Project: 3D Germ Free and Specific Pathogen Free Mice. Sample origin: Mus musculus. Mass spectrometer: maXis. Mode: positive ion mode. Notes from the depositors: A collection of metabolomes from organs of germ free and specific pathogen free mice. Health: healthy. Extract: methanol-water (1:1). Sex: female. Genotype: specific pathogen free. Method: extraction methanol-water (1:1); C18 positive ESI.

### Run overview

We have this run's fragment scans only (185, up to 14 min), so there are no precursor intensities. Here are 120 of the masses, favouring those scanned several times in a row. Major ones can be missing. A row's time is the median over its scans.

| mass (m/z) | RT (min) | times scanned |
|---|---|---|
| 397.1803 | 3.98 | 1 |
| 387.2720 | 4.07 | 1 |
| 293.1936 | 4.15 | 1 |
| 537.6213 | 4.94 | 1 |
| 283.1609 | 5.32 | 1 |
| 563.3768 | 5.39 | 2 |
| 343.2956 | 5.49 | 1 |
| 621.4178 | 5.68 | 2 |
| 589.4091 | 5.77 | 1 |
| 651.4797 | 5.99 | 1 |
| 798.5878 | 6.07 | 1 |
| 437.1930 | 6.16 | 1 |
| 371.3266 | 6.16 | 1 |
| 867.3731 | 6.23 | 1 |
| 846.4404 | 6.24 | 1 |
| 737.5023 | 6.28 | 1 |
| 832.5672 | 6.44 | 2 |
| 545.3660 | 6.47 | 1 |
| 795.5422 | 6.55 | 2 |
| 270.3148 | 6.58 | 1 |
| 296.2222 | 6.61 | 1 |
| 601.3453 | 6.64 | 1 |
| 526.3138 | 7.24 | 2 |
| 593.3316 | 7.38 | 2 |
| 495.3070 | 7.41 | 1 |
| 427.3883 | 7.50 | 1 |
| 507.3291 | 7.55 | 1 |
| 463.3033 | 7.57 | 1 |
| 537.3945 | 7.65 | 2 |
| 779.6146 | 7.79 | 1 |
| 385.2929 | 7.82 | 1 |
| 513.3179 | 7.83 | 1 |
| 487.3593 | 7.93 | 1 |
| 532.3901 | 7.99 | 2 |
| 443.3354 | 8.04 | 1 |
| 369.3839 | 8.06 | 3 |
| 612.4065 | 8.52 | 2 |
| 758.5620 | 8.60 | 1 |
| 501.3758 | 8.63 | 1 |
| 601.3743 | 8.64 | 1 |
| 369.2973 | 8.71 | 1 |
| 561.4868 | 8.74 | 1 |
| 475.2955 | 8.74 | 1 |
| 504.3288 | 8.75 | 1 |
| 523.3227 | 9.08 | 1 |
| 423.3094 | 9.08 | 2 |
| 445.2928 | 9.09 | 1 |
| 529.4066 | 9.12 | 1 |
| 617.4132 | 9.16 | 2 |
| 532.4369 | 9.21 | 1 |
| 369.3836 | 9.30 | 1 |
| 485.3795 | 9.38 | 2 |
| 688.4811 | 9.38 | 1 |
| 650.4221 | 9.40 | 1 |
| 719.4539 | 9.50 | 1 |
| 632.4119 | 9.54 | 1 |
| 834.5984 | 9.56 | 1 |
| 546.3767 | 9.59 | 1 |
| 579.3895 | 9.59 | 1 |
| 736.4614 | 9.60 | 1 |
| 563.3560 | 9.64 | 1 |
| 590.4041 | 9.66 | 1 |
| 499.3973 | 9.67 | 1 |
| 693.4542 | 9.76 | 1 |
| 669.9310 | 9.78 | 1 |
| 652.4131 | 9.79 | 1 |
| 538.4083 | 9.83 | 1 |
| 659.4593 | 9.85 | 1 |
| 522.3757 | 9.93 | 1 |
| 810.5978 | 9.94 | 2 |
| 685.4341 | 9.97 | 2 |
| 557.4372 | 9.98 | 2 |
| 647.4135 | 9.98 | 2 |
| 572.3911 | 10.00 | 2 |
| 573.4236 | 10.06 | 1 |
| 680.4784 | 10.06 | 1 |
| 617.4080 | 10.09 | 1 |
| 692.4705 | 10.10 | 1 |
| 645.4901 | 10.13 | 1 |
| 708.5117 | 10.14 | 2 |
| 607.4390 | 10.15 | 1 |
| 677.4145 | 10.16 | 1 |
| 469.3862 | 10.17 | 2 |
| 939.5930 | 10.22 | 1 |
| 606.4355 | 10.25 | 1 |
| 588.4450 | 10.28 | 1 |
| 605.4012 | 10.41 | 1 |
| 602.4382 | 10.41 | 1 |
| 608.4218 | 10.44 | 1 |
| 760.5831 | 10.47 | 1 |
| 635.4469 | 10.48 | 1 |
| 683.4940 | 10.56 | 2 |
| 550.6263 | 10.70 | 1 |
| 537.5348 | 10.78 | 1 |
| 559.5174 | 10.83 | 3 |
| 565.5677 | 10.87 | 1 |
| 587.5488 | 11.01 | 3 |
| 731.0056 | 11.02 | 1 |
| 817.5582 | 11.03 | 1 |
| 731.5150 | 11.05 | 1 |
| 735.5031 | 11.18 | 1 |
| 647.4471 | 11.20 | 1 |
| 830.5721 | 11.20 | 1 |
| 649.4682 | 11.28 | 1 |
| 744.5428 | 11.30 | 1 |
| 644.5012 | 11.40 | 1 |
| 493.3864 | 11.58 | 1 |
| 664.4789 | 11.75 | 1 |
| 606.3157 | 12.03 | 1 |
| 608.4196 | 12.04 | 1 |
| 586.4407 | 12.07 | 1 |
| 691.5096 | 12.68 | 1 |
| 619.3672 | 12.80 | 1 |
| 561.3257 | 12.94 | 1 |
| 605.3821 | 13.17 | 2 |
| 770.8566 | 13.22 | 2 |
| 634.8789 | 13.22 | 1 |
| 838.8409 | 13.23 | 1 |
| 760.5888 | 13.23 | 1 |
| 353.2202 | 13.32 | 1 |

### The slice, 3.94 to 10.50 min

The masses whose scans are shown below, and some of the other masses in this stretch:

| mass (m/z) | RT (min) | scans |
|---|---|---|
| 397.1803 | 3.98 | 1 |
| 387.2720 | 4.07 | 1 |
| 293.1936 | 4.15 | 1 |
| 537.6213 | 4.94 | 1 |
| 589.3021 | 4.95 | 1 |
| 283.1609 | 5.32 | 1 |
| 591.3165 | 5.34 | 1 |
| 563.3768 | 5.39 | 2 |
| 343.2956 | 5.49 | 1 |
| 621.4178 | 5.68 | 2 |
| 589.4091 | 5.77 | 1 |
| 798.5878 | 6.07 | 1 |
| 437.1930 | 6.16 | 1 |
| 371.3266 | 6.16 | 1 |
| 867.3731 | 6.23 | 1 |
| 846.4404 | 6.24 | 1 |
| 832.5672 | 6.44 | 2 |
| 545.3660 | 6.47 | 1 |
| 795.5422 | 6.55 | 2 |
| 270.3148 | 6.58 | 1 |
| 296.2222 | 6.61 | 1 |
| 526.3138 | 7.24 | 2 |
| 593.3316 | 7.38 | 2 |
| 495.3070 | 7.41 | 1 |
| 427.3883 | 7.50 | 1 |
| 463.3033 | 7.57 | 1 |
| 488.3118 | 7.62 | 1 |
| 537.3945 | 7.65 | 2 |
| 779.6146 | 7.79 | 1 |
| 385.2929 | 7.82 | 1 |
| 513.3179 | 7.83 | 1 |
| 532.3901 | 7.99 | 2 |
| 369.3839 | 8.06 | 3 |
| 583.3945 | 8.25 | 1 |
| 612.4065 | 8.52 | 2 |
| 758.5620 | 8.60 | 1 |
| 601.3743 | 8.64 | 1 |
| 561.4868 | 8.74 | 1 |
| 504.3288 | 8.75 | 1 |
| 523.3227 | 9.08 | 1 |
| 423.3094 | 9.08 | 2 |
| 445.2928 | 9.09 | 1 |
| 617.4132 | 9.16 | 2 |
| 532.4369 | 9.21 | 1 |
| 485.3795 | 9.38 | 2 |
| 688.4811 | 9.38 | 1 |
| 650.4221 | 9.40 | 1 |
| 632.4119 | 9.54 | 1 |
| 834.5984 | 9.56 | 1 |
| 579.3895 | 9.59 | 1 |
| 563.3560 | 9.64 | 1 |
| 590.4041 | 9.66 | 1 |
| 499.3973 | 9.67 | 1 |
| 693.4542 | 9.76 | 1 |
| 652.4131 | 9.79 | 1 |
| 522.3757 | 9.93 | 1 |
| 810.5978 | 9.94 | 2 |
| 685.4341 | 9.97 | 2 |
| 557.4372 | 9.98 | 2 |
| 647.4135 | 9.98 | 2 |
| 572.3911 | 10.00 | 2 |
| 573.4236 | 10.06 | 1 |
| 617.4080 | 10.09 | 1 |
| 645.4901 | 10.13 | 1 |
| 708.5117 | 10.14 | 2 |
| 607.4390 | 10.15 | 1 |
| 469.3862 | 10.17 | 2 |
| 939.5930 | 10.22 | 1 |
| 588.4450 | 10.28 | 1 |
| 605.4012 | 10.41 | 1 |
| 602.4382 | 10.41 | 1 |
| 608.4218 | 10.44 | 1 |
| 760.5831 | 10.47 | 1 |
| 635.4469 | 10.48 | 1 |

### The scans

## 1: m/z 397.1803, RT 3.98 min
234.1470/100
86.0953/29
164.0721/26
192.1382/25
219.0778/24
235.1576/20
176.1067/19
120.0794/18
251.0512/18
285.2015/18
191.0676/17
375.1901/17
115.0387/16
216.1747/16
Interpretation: Low-mass fragments fit 115.0387 C5H7O3+. No confident formula. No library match.

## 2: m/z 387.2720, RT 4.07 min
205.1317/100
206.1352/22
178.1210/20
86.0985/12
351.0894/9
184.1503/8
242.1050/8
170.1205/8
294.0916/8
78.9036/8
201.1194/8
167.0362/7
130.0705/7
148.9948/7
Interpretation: Composition C20H36N4NaO2+; not identified further. A better scan would help confirm this. (p = 0.93).
Annotated peaks:
- 178.1210 C9H17NNaO+
- 205.1317 C10H18N2NaO+ (loss of C10H18N2O)

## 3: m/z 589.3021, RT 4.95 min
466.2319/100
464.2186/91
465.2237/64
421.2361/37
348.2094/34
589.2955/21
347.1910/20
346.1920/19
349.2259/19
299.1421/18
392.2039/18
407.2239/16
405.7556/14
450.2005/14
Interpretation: C33H41N4O6+; most likely C33H40N4O6 as [M+H]+. No structure assigned. (p = 0.81).
Annotated peaks:
- 299.1421 C22H19O+
- 346.1920 C22H24N3O+
- 347.1910 C14H27N4O6+
- 348.2094 C24H28O2+•
- 349.2259 C23H29N2O+
- 392.2039 C19H28N4O5+•
- 450.2005 C25H28N3O5+ (loss of C8H13NO)
- 464.2186 C26H30N3O5+ (loss of C7H11NO)
- 465.2237 C26H31N3O5+•
- 466.2319 C26H32N3O5+ (loss of C7H9NO)
- 589.2955 precursor
Structure candidates for C33H40N4O6 [M+H]+, most likely first:
- C=CC1=C(C)C(CC2=NC(=Cc3[nH]c(CC4NC(=O)C(C)=C4CC)c(C)c3CCC(=O)O)C(CCC(=O)O)=C2C)NC1=O 38%
- CCC1=C(C)C(C=c2[nH]c(=Cc3[nH]c(CC4NC(=O)C(C)=C4CC)c(C)c3CCC(=O)O)c(CCC(=O)O)c2C)=NC1=O 4%
- CCC1=C(C)C(=O)N=C1C=c1[nH]c(=Cc2[nH]c(CC3NC(=O)C(CC)=C3C)c(C)c2CCC(=O)O)c(CCC(=O)O)c1C 4%
- CCC1=C(C)C(=CC2=NC(=Cc3[nH]c(CC4NC(=O)C(C)=C4CC)c(C)c3CCC(=O)O)C(CCC(=O)O)=C2C)NC1=O (in silico) 3%
- other 51%

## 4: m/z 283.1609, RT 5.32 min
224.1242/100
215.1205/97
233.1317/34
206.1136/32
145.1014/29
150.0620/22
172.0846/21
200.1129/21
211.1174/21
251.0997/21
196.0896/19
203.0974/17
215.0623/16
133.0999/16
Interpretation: No confident formula. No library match.

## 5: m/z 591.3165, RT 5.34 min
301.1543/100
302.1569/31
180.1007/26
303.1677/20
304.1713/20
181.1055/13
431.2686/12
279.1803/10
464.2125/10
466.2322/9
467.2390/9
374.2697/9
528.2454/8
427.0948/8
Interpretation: Best ion formula, uncertain: C33H43N4O6+. (p = 0.57).
Annotated peaks:
- 180.1007 C8H12N4O+•
- 301.1543 C17H21N2O3+
- 304.1713 C21H22NO+
- 374.2697 C23H36NO3+
- 431.2686 C28H35N2O2+ (loss of C5H8N2O4)
- 466.2322 C26H32N3O5+ (loss of C7H11NO)

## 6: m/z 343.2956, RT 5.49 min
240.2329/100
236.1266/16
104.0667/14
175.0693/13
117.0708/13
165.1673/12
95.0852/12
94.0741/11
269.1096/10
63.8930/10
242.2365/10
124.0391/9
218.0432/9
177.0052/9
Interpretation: Composition C19H39N2O3+; not identified further. (p = 0.99).
Annotated peaks:
- 95.0852 C7H11+
- 117.0708 C9H9+
- 124.0391 C6H6NO2+
- 240.2329 C15H30NO+ (loss of C4H9NO2)

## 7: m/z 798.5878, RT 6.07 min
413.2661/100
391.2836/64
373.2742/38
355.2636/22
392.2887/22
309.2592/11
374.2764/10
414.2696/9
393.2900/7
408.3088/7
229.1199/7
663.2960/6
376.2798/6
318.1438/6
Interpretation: Best ion formula, uncertain: C48H80NO8+. This ion alone may not settle the call. (p = 0.79).
Annotated peaks:
- 309.2592 C23H33+
- 355.2636 C24H35O2+
- 373.2742 C24H37O3+
- 391.2836 C24H39O4+
- 413.2661 C26H37O4+

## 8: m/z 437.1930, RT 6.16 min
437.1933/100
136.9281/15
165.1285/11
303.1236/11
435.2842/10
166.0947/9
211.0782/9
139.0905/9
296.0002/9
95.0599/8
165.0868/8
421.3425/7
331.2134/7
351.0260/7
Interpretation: Best ion formula, uncertain: C24H30NaO6+. A better scan would help confirm this.

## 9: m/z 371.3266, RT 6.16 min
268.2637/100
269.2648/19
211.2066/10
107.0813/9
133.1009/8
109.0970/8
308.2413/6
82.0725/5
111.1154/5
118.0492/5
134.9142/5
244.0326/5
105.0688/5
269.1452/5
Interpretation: Composition C21H43N2O3+; not identified further. (p = 0.97).
Annotated peaks:
- 107.0813 C3H11N2O2+
- 118.0492 C4H8NO3+
- 133.1009 C10H13+
- 211.2066 C14H27O+ (loss of C7H16N2O2)
- 268.2637 C17H34NO+ (loss of C4H9NO2)

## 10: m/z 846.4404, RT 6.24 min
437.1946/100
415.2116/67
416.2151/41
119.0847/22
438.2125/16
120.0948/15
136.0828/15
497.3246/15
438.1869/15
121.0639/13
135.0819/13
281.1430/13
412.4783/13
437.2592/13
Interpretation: Best ion formula, uncertain: C48H64NO12+. This ion alone may not settle the call. (p = 0.75).
Annotated peaks:
- 119.0847 C9H11+
- 121.0639 C8H9O+
- 415.2116 C24H31O6+
- 416.2151 C16H34NO11+
- 437.1946 C26H29O6+
- 438.1869 C32H24NO+
- 438.2125 C22H32NO8+
- 497.3246 C31H45O5+

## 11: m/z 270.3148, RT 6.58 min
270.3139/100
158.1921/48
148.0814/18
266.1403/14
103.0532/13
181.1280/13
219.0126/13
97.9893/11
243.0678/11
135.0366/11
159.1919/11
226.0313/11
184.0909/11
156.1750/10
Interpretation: Composition C18H40N+; not identified further. A better scan would help confirm this. Some main peaks are unassigned, so the spectrum may be mixed.

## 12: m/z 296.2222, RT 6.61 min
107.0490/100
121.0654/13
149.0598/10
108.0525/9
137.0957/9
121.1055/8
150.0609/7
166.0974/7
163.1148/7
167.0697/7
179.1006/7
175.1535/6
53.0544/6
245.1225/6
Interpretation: Composition C17H30NO3+; not identified further. (p = 0.94).
Annotated peaks:
- 107.0490 C7H7O+ (loss of C10H23NO2)
- 121.0654 C8H9O+ (loss of C9H21NO2)
- 137.0957 C9H13O+ (loss of C8H17NO2)
- 149.0598 C9H9O2+
- 167.0697 C9H11O3+ (loss of C8H19N)

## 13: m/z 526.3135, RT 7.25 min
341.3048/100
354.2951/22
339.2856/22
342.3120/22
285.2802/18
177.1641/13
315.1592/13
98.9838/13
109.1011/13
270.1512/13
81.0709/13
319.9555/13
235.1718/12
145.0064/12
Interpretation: A weak lead: LPS 18:0, C24H48NO9P, [M+H]+. A better scan would help confirm this. (p = 0.69).
Annotated peaks:
- 98.9838 H4O4P+
- 109.1011 C8H13+
- 177.1641 C13H21+
- 285.2802 C18H37O2+
- 341.3048 C21H41O3+ (loss of C3H8NO6P)

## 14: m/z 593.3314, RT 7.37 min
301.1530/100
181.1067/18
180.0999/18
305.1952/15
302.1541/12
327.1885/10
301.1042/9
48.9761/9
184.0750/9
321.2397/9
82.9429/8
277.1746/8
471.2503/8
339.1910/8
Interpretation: Best ion formula, uncertain: C33H45N4O6+. (p = 0.66).
Annotated peaks:
- 181.1067 C7H17O5+
- 184.0750 C12H10NO+
- 277.1746 C12H25N2O5+
- 301.1530 C17H21N2O3+
- 305.1952 C15H29O6+
- 321.2397 C15H33N2O5+
- 339.1910 C17H27N2O5+
Structure candidates for C33H44N4O6 [M+H]+, most likely first:
- Urobilinogen, CCC1=C(C)C(Cc2[nH]c(Cc3[nH]c(CC4NC(=O)C(C)=C4CC)c(C)c3CCC(=O)O)c(CCC(=O)O)c2C)NC1=O 19%
- other 81%

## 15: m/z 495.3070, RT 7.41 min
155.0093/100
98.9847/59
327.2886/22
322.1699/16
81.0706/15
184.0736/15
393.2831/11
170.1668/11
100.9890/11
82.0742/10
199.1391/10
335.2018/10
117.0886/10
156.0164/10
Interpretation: Low-mass fragments fit 81.0706 C6H9+. No confident formula. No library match.

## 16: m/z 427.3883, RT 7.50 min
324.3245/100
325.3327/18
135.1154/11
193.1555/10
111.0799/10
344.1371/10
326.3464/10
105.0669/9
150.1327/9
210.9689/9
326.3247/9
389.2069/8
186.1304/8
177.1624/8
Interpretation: Best ion formula, uncertain: C25H51N2O3+. (p = 0.79).
Annotated peaks:
- 111.0799 C7H11O+
- 193.1555 C8H21N2O3+
- 324.3245 C21H42NO+ (loss of C4H9NO2)
Structure candidates for C25H50N2O3 [M+H]+, most likely first:
- carboxymethyl-dimethyl-[3-(octadecanoylamino)propyl]azanium, CCCCCCCCCCCCCCCCCC(=O)NCCC[N+](C)(C)CC(=O)[O-] 29%
- CC(C)CCCCCCCCCCCCCCC(=O)NCCC[N+](C)(C)CC(=O)[O-] 5%
- other 66%

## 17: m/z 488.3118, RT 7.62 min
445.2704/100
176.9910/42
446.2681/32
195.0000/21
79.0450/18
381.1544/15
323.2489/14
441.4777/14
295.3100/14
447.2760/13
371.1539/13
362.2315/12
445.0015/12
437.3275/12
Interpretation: A weak lead: LPE O-18:1, C23H48NO6P, [M+Na]+.

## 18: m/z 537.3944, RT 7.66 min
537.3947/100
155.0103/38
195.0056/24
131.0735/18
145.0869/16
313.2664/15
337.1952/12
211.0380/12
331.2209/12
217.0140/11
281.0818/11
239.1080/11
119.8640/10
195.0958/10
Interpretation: Best ion formula, uncertain: C35H53O4+. A better scan would help confirm this. Some main peaks are unassigned, so the spectrum may be mixed.

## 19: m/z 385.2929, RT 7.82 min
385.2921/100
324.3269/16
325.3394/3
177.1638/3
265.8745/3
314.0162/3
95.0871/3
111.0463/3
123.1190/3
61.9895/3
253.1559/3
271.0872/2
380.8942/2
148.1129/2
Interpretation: Low-mass fragments fit 148.1129 C10H14N+. No confident formula. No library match.

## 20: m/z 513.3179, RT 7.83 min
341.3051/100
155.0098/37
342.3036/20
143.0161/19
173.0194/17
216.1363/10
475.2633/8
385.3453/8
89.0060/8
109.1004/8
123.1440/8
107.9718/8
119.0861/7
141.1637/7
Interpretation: A weak lead: LPG 18:0, C24H49O9P, [M+H]+. (p = 0.54).
Annotated peaks:
- 109.1004 C8H13+
- 119.0861 C9H11+
- 141.1637 C10H21+
- 155.0098 C3H8O5P+
- 341.3051 C21H41O3+ (loss of C3H9O6P)

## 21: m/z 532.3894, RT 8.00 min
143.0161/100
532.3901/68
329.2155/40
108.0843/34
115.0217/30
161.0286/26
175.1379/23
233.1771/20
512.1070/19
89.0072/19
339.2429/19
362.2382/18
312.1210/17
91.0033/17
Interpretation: No confident formula. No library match.

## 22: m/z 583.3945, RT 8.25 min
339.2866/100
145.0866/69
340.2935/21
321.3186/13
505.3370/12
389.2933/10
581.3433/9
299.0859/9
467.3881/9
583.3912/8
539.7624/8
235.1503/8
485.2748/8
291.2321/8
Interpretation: Low-mass fragments fit 145.0866 C7H13O3+. No confident formula. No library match.

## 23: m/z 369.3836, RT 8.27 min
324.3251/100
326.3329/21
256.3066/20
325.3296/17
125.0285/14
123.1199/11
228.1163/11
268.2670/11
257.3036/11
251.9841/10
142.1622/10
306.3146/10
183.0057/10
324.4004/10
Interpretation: Best ion formula, uncertain: C23H49N2O+.

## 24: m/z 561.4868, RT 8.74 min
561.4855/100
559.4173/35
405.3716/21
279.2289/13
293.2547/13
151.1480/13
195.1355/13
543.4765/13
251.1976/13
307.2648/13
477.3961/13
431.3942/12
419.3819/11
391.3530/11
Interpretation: Best ion formula, uncertain: C36H65O4+.

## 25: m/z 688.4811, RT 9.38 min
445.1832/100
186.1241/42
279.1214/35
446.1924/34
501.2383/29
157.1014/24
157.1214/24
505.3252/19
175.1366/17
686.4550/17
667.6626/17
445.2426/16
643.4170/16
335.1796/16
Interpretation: Low-mass fragments fit 157.1014 C12H13+. No confident formula. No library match.

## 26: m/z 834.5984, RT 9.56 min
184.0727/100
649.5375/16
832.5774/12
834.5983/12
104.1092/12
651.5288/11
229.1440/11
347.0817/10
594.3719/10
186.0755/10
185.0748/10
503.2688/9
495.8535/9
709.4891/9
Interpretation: Lipid: PC 40:6 (C48H84NO8P, [M+H]+).
Annotated peaks:
- 184.0727 C5H15NO4P+
- 229.1440 C12H21O4+
- 347.0817 C21H16O3P+
- 834.5983 precursor

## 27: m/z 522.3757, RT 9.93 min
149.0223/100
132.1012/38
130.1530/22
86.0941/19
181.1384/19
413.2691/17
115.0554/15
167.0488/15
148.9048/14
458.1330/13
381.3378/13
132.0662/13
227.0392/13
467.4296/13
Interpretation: Best ion formula, uncertain: C30H52NO6+. A better scan would help confirm this.

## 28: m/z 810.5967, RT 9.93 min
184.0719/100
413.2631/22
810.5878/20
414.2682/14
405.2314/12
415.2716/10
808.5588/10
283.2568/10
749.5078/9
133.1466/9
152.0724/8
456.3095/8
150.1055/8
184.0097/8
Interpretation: Lipid: PC 38:4 (C46H84NO8P, [M+H]+).
Annotated peaks:
- 405.2314 C26H31NO3+•
- 456.3095 C21H47NO7P+

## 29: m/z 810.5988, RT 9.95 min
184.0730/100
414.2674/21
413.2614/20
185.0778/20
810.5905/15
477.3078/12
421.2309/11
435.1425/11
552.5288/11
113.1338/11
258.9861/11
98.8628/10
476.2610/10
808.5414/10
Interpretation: Fragments are those of a phosphatidylcholine. Mass fits PC 38:4, C46H84NO8P, as [M+H]+. Only the total of carbons and double bonds is known.
Annotated peaks:
- 184.0730 C5H15NO4P+

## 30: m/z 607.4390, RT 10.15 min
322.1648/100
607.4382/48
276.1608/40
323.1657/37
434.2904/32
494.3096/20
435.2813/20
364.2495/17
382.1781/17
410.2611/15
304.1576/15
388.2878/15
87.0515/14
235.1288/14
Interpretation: No confident formula. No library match.

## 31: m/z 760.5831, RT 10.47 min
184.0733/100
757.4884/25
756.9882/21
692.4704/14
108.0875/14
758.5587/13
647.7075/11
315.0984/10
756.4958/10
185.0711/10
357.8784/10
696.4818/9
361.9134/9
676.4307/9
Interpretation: [M+H]+ of PC 34:1, C42H82NO8P (rule-based lipid annotation).
Annotated peaks:
- 184.0733 C5H15NO4P+
- 315.0984 C14H20O6P+

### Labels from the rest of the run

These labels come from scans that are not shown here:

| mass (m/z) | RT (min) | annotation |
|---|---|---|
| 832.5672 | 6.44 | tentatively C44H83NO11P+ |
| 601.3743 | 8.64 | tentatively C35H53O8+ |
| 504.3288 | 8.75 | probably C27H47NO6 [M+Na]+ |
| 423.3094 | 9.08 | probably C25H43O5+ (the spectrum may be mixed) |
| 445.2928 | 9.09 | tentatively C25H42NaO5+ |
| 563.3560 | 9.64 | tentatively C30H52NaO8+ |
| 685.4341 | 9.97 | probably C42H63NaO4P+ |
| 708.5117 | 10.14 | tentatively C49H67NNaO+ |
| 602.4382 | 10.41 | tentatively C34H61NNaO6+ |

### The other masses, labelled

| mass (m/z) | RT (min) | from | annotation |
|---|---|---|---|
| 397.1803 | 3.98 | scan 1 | unknown |
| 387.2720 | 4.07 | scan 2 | probably C20H36N4NaO2+ |
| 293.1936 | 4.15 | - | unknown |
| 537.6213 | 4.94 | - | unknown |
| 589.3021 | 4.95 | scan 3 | probably C33H40N4O6 [M+H]+ |
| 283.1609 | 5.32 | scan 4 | unknown |
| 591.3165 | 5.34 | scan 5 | tentatively C33H43N4O6+ |
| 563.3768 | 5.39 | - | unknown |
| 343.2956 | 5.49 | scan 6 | C19H39N2O3+ |
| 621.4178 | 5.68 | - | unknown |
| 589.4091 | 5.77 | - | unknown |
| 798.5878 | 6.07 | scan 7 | tentatively C48H80NO8+ |
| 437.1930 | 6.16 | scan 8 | tentatively C24H30NaO6+ |
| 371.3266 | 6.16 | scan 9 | C21H43N2O3+ |
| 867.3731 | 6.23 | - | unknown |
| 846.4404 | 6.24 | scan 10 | tentatively C48H64NO12+ |
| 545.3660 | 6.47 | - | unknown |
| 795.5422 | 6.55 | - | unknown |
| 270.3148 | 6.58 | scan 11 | probably C18H40N+ (the spectrum may be mixed) |
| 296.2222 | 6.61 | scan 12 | C17H30NO3+ |
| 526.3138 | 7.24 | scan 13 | tentatively LPS 18:0, C24H48NO9P [M+H]+ |
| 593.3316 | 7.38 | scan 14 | tentatively C33H45N4O6+ |
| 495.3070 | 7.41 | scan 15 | unknown |
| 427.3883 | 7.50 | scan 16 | tentatively C25H51N2O3+ |
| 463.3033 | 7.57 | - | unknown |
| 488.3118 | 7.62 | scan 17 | tentatively LPE O-18:1, C23H48NO6P [M+Na]+ |
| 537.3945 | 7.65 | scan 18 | tentatively C35H53O4+ (the spectrum may be mixed) |
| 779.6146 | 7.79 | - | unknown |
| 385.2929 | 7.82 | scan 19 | unknown |
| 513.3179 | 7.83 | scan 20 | tentatively LPG 18:0, C24H49O9P [M+H]+ |
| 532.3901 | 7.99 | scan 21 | unknown |
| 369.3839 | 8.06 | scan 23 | tentatively C23H49N2O+ |
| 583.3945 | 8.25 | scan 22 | unknown |
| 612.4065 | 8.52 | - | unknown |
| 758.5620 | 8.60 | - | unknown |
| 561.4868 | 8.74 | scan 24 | tentatively C36H65O4+ |
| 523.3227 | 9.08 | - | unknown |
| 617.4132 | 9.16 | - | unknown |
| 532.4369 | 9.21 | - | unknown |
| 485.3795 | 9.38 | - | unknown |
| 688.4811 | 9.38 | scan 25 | unknown |
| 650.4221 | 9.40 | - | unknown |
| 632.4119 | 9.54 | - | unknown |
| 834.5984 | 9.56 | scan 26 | PC 40:6, C48H84NO8P [M+H]+ |
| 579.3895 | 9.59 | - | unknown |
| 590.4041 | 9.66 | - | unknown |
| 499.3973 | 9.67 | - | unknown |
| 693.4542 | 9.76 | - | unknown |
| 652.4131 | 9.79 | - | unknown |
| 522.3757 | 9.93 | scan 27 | tentatively C30H52NO6+ |
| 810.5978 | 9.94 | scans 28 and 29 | PC 38:4, C46H84NO8P [M+H]+ |
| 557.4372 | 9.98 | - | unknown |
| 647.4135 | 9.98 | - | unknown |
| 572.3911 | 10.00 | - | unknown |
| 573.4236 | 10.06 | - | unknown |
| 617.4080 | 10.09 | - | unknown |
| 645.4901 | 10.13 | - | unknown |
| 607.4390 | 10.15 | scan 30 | unknown |
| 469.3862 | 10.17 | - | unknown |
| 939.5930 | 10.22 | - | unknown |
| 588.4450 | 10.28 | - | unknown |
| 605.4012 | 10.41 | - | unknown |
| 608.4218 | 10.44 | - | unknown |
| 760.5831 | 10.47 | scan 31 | PC 34:1, C42H82NO8P [M+H]+ |
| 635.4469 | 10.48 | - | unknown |